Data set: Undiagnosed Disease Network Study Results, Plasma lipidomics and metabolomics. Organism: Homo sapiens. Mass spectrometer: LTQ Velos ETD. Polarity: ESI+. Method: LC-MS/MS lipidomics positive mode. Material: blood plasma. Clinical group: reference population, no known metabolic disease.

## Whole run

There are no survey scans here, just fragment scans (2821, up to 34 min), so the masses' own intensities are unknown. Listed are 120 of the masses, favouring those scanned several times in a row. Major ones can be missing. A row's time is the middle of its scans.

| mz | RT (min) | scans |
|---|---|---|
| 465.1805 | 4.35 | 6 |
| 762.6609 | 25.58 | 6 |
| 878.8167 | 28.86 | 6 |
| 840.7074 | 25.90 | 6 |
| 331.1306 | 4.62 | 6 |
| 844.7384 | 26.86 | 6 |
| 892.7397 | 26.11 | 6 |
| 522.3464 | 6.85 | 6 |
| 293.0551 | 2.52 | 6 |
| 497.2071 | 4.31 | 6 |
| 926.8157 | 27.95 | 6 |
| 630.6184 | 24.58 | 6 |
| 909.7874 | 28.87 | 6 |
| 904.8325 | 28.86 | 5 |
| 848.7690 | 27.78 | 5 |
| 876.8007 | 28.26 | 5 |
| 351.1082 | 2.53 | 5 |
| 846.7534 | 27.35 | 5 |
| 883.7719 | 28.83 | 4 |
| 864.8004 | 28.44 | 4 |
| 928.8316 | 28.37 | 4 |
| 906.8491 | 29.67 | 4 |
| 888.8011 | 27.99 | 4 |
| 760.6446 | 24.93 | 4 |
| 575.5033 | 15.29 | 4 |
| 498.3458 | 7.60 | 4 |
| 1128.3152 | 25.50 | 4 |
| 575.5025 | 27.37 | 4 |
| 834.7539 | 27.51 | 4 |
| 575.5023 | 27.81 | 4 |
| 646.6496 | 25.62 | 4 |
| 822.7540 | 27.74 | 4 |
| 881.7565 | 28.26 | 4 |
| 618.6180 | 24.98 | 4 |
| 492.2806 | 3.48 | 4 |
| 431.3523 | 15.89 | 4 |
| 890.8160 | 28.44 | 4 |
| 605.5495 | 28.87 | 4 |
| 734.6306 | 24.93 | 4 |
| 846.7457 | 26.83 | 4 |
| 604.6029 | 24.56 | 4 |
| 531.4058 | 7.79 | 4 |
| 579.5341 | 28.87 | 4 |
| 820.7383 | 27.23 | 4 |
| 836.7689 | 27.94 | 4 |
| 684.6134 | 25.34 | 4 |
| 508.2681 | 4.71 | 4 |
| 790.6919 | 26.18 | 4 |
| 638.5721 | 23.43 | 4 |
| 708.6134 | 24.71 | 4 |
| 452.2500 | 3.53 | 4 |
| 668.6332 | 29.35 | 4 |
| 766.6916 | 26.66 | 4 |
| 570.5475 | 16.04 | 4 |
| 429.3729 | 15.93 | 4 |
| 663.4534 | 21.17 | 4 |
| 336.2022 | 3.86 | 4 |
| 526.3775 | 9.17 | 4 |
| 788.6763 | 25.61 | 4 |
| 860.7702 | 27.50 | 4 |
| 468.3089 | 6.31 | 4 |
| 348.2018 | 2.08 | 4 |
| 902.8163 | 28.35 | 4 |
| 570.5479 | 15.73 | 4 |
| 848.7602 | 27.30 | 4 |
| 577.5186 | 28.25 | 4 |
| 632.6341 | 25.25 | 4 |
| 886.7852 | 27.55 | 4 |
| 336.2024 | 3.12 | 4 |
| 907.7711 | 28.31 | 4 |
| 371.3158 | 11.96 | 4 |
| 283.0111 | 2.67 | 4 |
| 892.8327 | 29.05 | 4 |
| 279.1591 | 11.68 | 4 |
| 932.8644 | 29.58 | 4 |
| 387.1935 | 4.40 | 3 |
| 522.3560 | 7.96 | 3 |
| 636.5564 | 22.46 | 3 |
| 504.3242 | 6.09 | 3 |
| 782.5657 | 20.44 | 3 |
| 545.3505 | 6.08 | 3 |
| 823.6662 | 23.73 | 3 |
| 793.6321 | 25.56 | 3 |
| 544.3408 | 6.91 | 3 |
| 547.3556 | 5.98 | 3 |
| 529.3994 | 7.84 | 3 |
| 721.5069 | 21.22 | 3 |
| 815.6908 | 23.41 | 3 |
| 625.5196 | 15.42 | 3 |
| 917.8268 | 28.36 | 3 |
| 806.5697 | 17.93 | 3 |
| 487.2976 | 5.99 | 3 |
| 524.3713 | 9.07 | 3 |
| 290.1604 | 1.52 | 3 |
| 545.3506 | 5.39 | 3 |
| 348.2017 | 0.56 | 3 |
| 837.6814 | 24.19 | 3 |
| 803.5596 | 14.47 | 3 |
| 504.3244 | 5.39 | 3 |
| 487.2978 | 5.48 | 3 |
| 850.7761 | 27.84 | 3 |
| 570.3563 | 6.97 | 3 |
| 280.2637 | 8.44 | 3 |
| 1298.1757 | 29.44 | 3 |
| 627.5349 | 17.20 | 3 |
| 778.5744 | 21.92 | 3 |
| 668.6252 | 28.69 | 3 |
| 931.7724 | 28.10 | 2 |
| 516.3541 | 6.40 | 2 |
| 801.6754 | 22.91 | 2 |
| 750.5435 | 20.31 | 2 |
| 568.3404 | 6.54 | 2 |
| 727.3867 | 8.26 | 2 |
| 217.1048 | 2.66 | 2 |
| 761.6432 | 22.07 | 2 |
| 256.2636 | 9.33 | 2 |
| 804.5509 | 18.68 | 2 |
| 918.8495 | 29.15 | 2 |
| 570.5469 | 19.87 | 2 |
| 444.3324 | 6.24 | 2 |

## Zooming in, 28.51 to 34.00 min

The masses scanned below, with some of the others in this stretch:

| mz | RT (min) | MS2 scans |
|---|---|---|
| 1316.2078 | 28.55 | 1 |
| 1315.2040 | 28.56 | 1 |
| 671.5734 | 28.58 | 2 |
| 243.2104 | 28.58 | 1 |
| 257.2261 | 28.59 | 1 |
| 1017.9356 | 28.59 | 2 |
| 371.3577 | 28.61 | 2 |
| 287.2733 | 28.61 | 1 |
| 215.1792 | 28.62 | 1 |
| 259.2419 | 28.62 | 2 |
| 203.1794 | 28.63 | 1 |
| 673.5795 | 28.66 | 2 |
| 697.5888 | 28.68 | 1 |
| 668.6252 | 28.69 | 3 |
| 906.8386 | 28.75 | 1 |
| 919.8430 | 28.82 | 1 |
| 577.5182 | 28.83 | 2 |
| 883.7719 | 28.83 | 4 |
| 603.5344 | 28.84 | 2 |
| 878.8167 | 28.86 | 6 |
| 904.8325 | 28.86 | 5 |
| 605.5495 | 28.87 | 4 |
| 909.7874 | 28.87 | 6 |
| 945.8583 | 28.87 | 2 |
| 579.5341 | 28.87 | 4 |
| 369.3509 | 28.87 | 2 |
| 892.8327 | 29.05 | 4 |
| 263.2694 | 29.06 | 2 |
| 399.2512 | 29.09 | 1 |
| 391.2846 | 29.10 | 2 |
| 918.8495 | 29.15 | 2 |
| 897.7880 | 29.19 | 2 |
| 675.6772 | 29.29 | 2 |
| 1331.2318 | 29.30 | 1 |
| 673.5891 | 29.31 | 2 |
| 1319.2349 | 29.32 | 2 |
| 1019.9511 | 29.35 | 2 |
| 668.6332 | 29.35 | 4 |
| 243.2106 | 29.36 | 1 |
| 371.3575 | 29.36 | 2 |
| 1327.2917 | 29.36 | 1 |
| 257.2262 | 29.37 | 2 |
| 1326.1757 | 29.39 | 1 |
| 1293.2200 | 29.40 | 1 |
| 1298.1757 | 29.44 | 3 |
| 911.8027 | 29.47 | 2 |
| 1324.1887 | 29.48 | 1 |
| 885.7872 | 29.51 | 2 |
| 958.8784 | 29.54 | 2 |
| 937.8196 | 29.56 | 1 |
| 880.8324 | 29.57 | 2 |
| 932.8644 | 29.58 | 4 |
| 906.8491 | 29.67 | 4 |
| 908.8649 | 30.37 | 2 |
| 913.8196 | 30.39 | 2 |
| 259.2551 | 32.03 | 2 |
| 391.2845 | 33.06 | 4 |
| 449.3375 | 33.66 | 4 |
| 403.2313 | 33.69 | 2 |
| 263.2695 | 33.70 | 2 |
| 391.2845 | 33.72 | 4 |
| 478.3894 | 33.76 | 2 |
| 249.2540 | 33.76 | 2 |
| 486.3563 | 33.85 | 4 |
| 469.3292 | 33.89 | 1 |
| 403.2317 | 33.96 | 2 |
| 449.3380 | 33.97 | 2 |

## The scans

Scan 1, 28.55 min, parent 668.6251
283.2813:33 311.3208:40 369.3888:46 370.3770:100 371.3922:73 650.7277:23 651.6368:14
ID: Ion formula probably C45H80NO2+. What was isolated is the M+2 isotope of that ion.

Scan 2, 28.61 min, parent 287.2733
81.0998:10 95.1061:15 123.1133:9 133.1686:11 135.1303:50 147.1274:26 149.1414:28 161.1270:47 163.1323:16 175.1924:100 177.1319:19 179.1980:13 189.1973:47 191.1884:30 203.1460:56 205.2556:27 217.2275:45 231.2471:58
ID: Ion formula C21H35+; adduct and structure open. This scan alone may not settle the call. Some main peaks are unassigned, so the spectrum may be mixed.

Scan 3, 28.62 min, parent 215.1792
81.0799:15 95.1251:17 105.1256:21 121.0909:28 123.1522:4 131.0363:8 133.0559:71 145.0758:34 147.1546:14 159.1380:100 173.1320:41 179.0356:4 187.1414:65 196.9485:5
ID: Mass differences fit C3H6 to 173.1320. Small ions: 173.1320 C13H17+. No confident formula. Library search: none.

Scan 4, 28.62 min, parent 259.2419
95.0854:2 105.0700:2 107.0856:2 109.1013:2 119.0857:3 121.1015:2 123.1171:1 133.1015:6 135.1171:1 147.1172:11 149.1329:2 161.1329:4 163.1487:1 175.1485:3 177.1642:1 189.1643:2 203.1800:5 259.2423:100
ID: Ion formula C19H31+; adduct and structure open.
Peak assignments:
- m/z 95.0854 C7H11+
- m/z 105.0700 C8H9+
- m/z 107.0856 C8H11+
- m/z 109.1013 C8H13+
- m/z 119.0857 C9H11+
- m/z 121.1015 C9H13+
- m/z 123.1171 C9H15+
- m/z 133.1015 C10H13+
- m/z 135.1171 C10H15+
- m/z 147.1172 C11H15+
- m/z 149.1329 C11H17+
- m/z 161.1329 C12H17+ (loss of C7H14)
- m/z 163.1487 C12H19+ (loss of C7H12)
- m/z 175.1485 C13H19+ (loss of C6H12)
- m/z 177.1642 C13H21+ (loss of C6H10)
- m/z 189.1643 C14H21+ (loss of C5H10)
- m/z 203.1800 C15H23+ (loss of C4H8)
- m/z 259.2423 C19H31+ precursor

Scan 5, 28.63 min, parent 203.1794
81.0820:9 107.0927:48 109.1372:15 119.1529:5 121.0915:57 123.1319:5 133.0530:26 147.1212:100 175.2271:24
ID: Ion formula C15H23+; adduct and structure open. This scan alone may not settle the call. Some main peaks are unassigned, so the spectrum may be mixed.

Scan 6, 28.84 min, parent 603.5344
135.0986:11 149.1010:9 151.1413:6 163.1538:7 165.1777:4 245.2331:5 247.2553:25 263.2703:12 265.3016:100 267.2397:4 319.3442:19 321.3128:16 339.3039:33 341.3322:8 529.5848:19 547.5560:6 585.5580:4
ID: Ion formula C39H71O4+; adduct and structure open. This scan alone may not settle the call. Some main peaks are unassigned, so the spectrum may be mixed.

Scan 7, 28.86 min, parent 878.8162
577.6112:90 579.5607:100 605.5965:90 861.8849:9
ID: Ion formula probably C55H108NO6+.

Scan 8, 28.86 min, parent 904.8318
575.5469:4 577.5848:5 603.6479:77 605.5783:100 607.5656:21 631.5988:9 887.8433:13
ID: Ion formula C57H110NO6+; adduct and structure open. This scan alone may not settle the call.

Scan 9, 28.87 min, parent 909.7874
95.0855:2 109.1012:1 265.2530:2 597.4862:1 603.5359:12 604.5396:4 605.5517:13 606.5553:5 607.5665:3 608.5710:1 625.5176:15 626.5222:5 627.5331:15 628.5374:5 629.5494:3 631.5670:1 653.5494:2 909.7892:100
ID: Ion C57H106NaO6+, likely [M+Na]+ of C57H106O6; structure open. Class: Glycerolipids.
Peak assignments:
- m/z 95.0855 C7H11+
- m/z 109.1012 C8H13+
- m/z 265.2530 C18H33O+
- m/z 597.4862 C37H66NaO4+
- m/z 603.5359 C39H71O4+
- m/z 605.5517 C39H73O4+
- m/z 625.5176 C39H70NaO4+
- m/z 653.5494 C41H74NaO4+
- m/z 909.7892 C57H106NaO6+ precursor

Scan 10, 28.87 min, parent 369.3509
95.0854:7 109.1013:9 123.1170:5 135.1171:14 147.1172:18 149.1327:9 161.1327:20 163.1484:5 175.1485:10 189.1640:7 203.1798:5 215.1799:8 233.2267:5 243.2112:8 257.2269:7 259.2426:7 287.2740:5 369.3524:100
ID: Ion formula C27H45+; adduct and structure open. Class: Steroids and steroid derivatives.
Peak assignments:
- m/z 95.0854 C7H11+
- m/z 109.1013 C8H13+
- m/z 123.1170 C9H15+
- m/z 135.1171 C10H15+
- m/z 147.1172 C11H15+
- m/z 149.1327 C11H17+
- m/z 161.1327 C12H17+
- m/z 163.1484 C12H19+
- m/z 175.1485 C13H19+
- m/z 189.1640 C14H21+
- m/z 203.1798 C15H23+
- m/z 215.1799 C16H23+
- m/z 233.2267 C17H29+
- m/z 243.2112 C18H27+
- m/z 257.2269 C19H29+
- m/z 259.2426 C19H31+
- m/z 287.2740 C21H35+ (loss of C6H10)
- m/z 369.3524 C27H45+ precursor

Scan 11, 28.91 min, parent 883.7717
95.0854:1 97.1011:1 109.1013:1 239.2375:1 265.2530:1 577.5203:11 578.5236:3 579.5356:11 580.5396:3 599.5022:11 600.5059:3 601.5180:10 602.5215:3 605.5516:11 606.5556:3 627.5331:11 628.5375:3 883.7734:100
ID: Ion C55H104NaO6+, likely [M+Na]+ of C55H104O6; structure open. Class: Glycerolipids.
Peak assignments:
- m/z 95.0854 C7H11+
- m/z 97.1011 C7H13+
- m/z 109.1013 C8H13+
- m/z 239.2375 C16H31O+
- m/z 265.2530 C18H33O+
- m/z 577.5203 C37H69O4+
- m/z 579.5356 C37H71O4+
- m/z 599.5022 C37H68NaO4+
- m/z 605.5516 C39H73O4+
- m/z 627.5331 C39H72NaO4+
- m/z 883.7734 C55H104NaO6+ precursor

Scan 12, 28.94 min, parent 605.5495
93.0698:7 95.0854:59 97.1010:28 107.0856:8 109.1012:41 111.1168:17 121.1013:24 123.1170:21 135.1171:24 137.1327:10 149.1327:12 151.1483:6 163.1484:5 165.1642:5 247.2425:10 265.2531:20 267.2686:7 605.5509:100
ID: Ion formula C39H73O4+; adduct and structure open. Class: Glycerolipids.
Peak assignments:
- m/z 93.0698 C7H9+
- m/z 95.0854 C7H11+
- m/z 97.1010 C7H13+
- m/z 107.0856 C8H11+
- m/z 109.1012 C8H13+
- m/z 111.1168 C8H15+
- m/z 121.1013 C9H13+
- m/z 123.1170 C9H15+
- m/z 135.1171 C10H15+
- m/z 137.1327 C10H17+
- m/z 149.1327 C11H17+
- m/z 151.1483 C11H19+
- m/z 163.1484 C12H19+
- m/z 165.1642 C12H21+
- m/z 247.2425 C18H31+
- m/z 265.2531 C18H33O+
- m/z 267.2686 C18H35O+
- m/z 605.5509 C39H73O4+ precursor

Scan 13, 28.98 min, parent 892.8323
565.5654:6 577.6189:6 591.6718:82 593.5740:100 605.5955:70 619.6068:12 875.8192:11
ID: Ion formula probably C56H110NO6+.

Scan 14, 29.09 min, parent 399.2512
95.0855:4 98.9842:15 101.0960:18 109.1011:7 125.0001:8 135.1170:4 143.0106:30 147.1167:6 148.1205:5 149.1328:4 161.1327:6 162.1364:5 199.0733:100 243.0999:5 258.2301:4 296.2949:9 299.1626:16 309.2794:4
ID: Likely Tri(butoxyethyl)phosphate, CCCCOCCOP(=O)(OCCOCCCC)OCCOCCCC (C18H39O7P, [M+H]+). Class: Organic phosphoric acids and derivatives.
Candidates for C18H39O7P [M+H]+, with the chance of each:
- Tri(butoxyethyl)phosphate, CCCCOCCOP(=O)(OCCOCCCC)OCCOCCCC: 88%
- not listed: 12%
Peak assignments:
- m/z 95.0855 C7H11+
- m/z 98.9842 H4O4P+
- m/z 101.0960 C6H13O+ (piece *CCOCCCC)
- m/z 109.1011 C8H13+
- m/z 125.0001 C2H6O4P+
- m/z 135.1170 C10H15+
- m/z 143.0106 C2H8O5P+
- m/z 147.1167 C11H15+
- m/z 149.1328 C11H17+
- m/z 161.1327 C12H17+
- m/z 199.0733 C6H16O5P+
- m/z 243.0999 C8H20O6P+
- m/z 299.1626 C12H28O6P+ (piece *OP(=O)(OCCOCCCC)OCCOCCCC)

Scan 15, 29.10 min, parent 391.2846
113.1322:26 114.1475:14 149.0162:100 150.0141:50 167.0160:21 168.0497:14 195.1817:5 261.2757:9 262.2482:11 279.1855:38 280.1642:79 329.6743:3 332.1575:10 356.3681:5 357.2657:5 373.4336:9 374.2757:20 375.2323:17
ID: Ion formula probably C24H39O4+. This scan alone may not settle the call. Some main peaks are unassigned, so the spectrum may be mixed.

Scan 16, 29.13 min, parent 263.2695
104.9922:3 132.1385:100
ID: Ion formula probably C14H35N2O2+.
Peak assignments:
- m/z 132.1385 C7H18NO+

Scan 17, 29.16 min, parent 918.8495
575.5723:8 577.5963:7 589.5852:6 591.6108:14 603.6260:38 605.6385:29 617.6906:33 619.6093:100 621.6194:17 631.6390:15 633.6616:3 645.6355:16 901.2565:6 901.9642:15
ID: Ion formula probably C58H112NO6+.

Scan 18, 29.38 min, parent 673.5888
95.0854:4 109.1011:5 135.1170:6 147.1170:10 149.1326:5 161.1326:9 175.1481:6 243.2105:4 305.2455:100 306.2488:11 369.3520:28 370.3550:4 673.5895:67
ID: Ion C45H78NaO2+, likely [M+Na]+ of C45H78O2; structure open. Class: Steroids and steroid derivatives.
Peak assignments:
- m/z 109.1011 C8H13+
- m/z 135.1170 C10H15+
- m/z 147.1170 C11H15+
- m/z 149.1326 C11H17+
- m/z 161.1326 C12H17+
- m/z 175.1481 C13H19+
- m/z 305.2455 C18H34NaO2+
- m/z 369.3520 C27H45+
- m/z 673.5895 C45H78NaO2+ precursor

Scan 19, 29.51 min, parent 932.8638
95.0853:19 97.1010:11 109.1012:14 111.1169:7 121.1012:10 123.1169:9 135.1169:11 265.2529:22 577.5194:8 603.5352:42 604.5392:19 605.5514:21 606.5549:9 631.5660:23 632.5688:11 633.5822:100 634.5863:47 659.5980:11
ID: triacylglycerol; TG 56:2; C59H110O6; [M+NH4]+.
Peak assignments:
- m/z 95.0853 C7H11+
- m/z 97.1010 C7H13+
- m/z 109.1012 C8H13+
- m/z 111.1169 C8H15+
- m/z 121.1012 C9H13+
- m/z 123.1169 C9H15+
- m/z 135.1169 C10H15+
- m/z 265.2529 C18H33O+
- m/z 577.5194 C37H69O4+
- m/z 603.5352 C39H71O4+
- m/z 605.5514 C39H73O4+
- m/z 631.5660 C41H75O4+
- m/z 633.5822 C41H77O4+
- m/z 659.5980 C43H79O4+

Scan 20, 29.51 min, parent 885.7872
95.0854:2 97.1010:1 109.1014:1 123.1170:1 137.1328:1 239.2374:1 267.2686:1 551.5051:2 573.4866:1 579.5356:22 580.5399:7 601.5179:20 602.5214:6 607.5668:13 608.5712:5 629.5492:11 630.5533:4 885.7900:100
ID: Ion C55H106NaO6+, likely [M+Na]+ of C55H106O6; structure open. Class: Glycerolipids.
Peak assignments:
- m/z 95.0854 C7H11+
- m/z 97.1010 C7H13+
- m/z 109.1014 C8H13+
- m/z 123.1170 C9H15+
- m/z 239.2374 C16H31O+
- m/z 267.2686 C18H35O+
- m/z 551.5051 C35H67O4+
- m/z 573.4866 C35H66NaO4+
- m/z 579.5356 C37H71O4+
- m/z 601.5179 C37H70NaO4+
- m/z 629.5492 C39H74NaO4+
- m/z 885.7900 C55H106NaO6+ precursor

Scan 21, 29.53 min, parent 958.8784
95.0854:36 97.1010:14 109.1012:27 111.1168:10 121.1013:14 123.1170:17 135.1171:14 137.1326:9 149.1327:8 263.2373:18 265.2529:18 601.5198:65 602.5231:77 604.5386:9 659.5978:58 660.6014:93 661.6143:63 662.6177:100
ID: Lipid: TG 58:3 (C61H112O6, [M+NH4]+).
Peak assignments:
- m/z 95.0854 C7H11+
- m/z 97.1010 C7H13+
- m/z 109.1012 C8H13+
- m/z 111.1168 C8H15+
- m/z 121.1013 C9H13+
- m/z 123.1170 C9H15+
- m/z 135.1171 C10H15+
- m/z 137.1326 C10H17+
- m/z 149.1327 C11H17+
- m/z 263.2373 C18H31O+
- m/z 265.2529 C18H33O+
- m/z 601.5198 C39H69O4+
- m/z 659.5978 C43H79O4+
- m/z 661.6143 C43H81O4+

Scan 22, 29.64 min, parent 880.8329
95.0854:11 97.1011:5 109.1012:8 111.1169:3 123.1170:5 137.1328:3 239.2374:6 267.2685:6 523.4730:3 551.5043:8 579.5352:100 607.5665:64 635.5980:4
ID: Appears at about the same time as scan 20, and together they fit one molecule, C55H106O6, as [M+Na]+ there and [M+NH4]+ here. triacylglycerol; TG 52:0; C55H106O6; [M+NH4]+. Sum composition; the individual chains are not resolved.
Peak assignments:
- m/z 95.0854 C7H11+
- m/z 97.1011 C7H13+
- m/z 109.1012 C8H13+
- m/z 123.1170 C9H15+
- m/z 239.2374 C16H31O+
- m/z 267.2685 C18H35O+
- m/z 551.5043 C35H67O4+
- m/z 579.5352 C37H71O4+
- m/z 607.5665 C39H75O4+

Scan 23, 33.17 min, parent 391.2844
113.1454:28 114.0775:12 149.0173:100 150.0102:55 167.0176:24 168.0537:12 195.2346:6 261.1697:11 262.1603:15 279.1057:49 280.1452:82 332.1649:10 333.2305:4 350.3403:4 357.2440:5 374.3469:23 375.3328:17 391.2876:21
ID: Ion formula C24H39O4+; adduct and structure open. This scan alone may not settle the call. Some main peaks are unassigned, so the spectrum may be mixed.

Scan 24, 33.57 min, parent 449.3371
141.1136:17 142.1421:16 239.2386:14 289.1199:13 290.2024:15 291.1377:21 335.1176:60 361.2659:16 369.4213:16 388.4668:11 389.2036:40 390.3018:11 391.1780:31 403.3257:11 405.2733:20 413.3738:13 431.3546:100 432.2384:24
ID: Ion formula probably C26H45N2O4+. This scan alone may not settle the call. Some main peaks are unassigned, so the spectrum may be mixed.

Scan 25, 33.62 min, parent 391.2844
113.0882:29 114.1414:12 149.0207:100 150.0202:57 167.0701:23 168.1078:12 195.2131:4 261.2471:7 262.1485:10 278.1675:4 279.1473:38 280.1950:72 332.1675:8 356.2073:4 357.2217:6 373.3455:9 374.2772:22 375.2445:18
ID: Ion formula probably C24H39O4+. Some main peaks are unassigned, so the spectrum may be mixed.

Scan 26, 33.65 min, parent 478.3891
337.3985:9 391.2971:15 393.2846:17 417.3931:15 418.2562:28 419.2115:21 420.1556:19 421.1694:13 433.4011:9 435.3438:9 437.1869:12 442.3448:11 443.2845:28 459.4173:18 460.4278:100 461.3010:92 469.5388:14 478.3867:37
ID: Ion formula probably C29H52NO4+. This scan alone may not settle the call. Some main peaks are unassigned, so the spectrum may be mixed.

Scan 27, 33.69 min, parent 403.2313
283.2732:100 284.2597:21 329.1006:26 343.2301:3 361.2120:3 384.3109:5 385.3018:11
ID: Ion formula probably C20H35O8+. This scan alone may not settle the call. Some main peaks are unassigned, so the spectrum may be mixed.

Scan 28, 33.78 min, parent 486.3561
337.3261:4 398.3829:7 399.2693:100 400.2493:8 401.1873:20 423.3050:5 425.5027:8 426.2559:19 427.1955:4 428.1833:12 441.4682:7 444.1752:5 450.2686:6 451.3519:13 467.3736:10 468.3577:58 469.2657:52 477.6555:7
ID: Ion formula probably C30H48NO4+. This scan alone may not settle the call. Some main peaks are unassigned, so the spectrum may be mixed.

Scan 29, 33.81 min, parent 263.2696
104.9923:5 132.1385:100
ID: Ion formula probably C14H35N2O2+.
Peak assignments:
- m/z 132.1385 C7H18NO+

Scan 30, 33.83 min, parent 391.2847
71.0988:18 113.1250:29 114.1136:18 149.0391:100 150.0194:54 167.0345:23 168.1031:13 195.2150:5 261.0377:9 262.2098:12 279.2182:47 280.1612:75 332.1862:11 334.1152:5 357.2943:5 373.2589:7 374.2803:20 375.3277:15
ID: Ion formula probably C24H39O4+. Some main peaks are unassigned, so the spectrum may be mixed.

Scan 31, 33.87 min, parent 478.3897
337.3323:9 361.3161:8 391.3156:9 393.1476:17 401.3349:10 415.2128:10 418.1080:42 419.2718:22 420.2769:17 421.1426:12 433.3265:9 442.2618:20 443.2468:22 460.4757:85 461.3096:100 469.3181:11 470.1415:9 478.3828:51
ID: Ion formula probably C29H52NO4+. This scan alone may not settle the call. Some main peaks are unassigned, so the spectrum may be mixed.

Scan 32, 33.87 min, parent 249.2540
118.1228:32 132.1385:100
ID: Small ions: 132.1385 C7H18NO+, 118.1228 C6H16NO+. No confident formula. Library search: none.

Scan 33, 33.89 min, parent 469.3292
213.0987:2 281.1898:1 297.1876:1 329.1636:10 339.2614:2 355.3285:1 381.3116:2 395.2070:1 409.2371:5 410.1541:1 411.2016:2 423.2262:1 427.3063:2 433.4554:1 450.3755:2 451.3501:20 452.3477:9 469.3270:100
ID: Ion formula probably C28H46NaO4+. This ion alone may not settle the call.

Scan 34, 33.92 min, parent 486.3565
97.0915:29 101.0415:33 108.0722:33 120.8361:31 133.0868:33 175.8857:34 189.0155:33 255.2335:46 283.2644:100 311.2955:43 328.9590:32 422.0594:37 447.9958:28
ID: Ion formula probably C30H48NO4+. This scan alone may not settle the call.

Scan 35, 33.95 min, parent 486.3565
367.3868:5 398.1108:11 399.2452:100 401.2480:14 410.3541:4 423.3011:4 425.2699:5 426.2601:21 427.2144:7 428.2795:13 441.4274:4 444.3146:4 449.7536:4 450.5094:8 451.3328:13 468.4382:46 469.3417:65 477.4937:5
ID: Ion formula probably C30H48NO4+. This scan alone may not settle the call. Some main peaks are unassigned, so the spectrum may be mixed.

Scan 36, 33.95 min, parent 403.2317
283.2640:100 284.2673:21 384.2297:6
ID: Ion formula probably C20H35O8+. This scan alone may not settle the call.

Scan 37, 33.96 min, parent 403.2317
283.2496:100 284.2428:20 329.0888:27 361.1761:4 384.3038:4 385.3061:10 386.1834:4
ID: Ion formula probably C20H35O8+. This scan alone may not settle the call.

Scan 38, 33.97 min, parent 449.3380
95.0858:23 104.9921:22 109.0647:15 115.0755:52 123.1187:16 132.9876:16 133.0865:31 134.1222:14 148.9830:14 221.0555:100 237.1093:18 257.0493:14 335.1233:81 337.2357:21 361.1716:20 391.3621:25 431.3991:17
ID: Ion formula probably C26H45N2O4+. This scan alone may not settle the call.

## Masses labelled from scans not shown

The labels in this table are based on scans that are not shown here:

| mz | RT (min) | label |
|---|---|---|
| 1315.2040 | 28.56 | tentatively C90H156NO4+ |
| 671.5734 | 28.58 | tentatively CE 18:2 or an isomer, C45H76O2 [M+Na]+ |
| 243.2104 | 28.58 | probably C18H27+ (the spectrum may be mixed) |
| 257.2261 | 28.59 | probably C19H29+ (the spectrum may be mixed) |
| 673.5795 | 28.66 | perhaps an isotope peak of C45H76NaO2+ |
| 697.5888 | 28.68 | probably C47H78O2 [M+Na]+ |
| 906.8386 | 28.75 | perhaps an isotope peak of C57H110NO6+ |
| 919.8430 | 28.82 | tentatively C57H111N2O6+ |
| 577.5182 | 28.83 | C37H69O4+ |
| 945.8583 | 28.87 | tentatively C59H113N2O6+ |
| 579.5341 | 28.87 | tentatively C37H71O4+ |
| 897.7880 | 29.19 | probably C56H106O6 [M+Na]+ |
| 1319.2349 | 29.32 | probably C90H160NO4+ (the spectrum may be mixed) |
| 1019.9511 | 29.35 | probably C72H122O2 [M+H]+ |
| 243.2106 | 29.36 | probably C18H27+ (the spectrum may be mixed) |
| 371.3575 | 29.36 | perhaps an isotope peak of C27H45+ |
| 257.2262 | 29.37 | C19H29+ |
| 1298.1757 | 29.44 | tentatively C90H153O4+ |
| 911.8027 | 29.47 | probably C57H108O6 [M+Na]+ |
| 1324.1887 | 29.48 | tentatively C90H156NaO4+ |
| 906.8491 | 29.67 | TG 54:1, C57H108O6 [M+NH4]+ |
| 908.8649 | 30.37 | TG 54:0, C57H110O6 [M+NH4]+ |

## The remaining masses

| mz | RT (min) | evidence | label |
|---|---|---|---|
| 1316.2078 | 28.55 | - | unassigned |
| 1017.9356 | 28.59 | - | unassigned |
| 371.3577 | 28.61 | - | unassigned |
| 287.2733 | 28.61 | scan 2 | probably C21H35+ (the spectrum may be mixed) |
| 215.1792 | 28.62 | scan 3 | unassigned |
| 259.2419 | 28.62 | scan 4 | C19H31+ |
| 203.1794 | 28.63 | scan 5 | probably C15H23+ (the spectrum may be mixed) |
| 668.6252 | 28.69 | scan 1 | perhaps an isotope peak of C45H80NO2+ |
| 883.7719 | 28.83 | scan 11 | probably C55H104O6 [M+Na]+ |
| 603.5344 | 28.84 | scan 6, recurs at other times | probably C39H71O4+ (the spectrum may be mixed) (perhaps background, or a peak's tail) |
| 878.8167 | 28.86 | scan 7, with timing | probably [M+NH4]+ of the molecule that gives 883.7719 (C55H104O6) |
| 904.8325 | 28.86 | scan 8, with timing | probably [M+NH4]+ of the molecule that gives 909.7874 (C57H106O6) |
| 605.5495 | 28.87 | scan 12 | C39H73O4+ |
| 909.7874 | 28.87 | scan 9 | probably C57H106O6 [M+Na]+ |
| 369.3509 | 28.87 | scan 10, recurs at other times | C27H45+ (perhaps background, or a peak's tail) |
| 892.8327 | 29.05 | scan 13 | tentatively C56H110NO6+ |
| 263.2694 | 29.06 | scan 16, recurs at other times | tentatively C14H35N2O2+ (perhaps background, or a peak's tail) |
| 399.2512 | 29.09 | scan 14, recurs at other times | likely Tri(butoxyethyl)phosphate, C18H39O7P [M+H]+, usually a lab contaminant (perhaps background, or a peak's tail) |
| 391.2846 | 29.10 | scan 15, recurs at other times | tentatively C24H39O4+ (the spectrum may be mixed) (perhaps background, or a peak's tail) |
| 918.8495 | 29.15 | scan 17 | tentatively C58H112NO6+ |
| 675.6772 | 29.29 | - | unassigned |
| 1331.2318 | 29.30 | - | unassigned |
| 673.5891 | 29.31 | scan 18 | probably C45H78O2 [M+Na]+ |
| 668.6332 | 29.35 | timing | probably [M+NH4]+ of the molecule that gives 673.5891 (C45H78O2) |
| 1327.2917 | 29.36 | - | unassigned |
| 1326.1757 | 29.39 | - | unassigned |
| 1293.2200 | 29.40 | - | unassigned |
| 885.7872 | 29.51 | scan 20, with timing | probably [M+Na]+ of the molecule that gives 880.8324 (TG 52:0) |
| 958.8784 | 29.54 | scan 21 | TG 58:3, C61H112O6 [M+NH4]+ |
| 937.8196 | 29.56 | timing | probably [M+Na]+ of the molecule that gives 932.8644 (TG 56:2) |
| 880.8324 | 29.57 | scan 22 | TG 52:0, C55H106O6 [M+NH4]+ |
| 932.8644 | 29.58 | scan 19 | TG 56:2, C59H110O6 [M+NH4]+ |
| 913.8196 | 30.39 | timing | probably [M+Na]+ of the molecule that gives 908.8649 (TG 54:0) |
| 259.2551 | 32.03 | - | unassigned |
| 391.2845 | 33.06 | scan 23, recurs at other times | probably C24H39O4+ (the spectrum may be mixed) (perhaps background, or a peak's tail) |
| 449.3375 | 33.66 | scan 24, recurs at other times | tentatively C26H45N2O4+ (the spectrum may be mixed) (perhaps background, or a peak's tail) |
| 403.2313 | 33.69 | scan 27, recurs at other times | tentatively C20H35O8+ (the spectrum may be mixed) (perhaps background, or a peak's tail) |
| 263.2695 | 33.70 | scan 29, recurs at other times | tentatively C14H35N2O2+ (perhaps background, or a peak's tail) |
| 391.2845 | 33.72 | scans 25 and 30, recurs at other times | tentatively C24H39O4+ (the spectrum may be mixed) (perhaps background, or a peak's tail) |
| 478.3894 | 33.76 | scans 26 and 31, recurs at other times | tentatively C29H52NO4+ (the spectrum may be mixed) (perhaps background, or a peak's tail) |
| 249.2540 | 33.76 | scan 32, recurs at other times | unassigned (perhaps background, or a peak's tail) |
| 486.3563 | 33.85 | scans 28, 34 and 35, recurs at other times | tentatively C30H48NO4+ (the spectrum may be mixed) (perhaps background, or a peak's tail) |
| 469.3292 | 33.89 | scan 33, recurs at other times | tentatively C28H46NaO4+ (perhaps background, or a peak's tail) |
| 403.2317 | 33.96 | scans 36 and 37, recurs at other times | tentatively C20H35O8+ (perhaps background, or a peak's tail) |
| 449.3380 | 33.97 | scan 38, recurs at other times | tentatively C26H45N2O4+ (perhaps background, or a peak's tail) |

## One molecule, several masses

- At 28.83 min, 2 masses probably come from one molecule, C55H104O6: 883.7719 [M+Na]+ and 878.8167 [M+NH4]+.
- At 28.87 min, 2 masses probably come from one molecule, C57H106O6: 909.7874 [M+Na]+ and 904.8325 [M+NH4]+.
- At 29.31 min, 2 masses probably come from one molecule, C45H78O2: 673.5891 [M+Na]+ and 668.6332 [M+NH4]+.
- At 29.57 min, 2 masses probably come from one molecule, TG 52:0 (C55H106O6): 880.8324 [M+NH4]+ and 885.7872 [M+Na]+.
- At 29.58 min, 2 masses probably come from one molecule, TG 56:2 (C59H110O6): 932.8644 [M+NH4]+ and 937.8196 [M+Na]+.
- At 30.37 min, 2 masses probably come from one molecule, TG 54:0 (C57H110O6): 908.8649 [M+NH4]+ and 913.8196 [M+Na]+.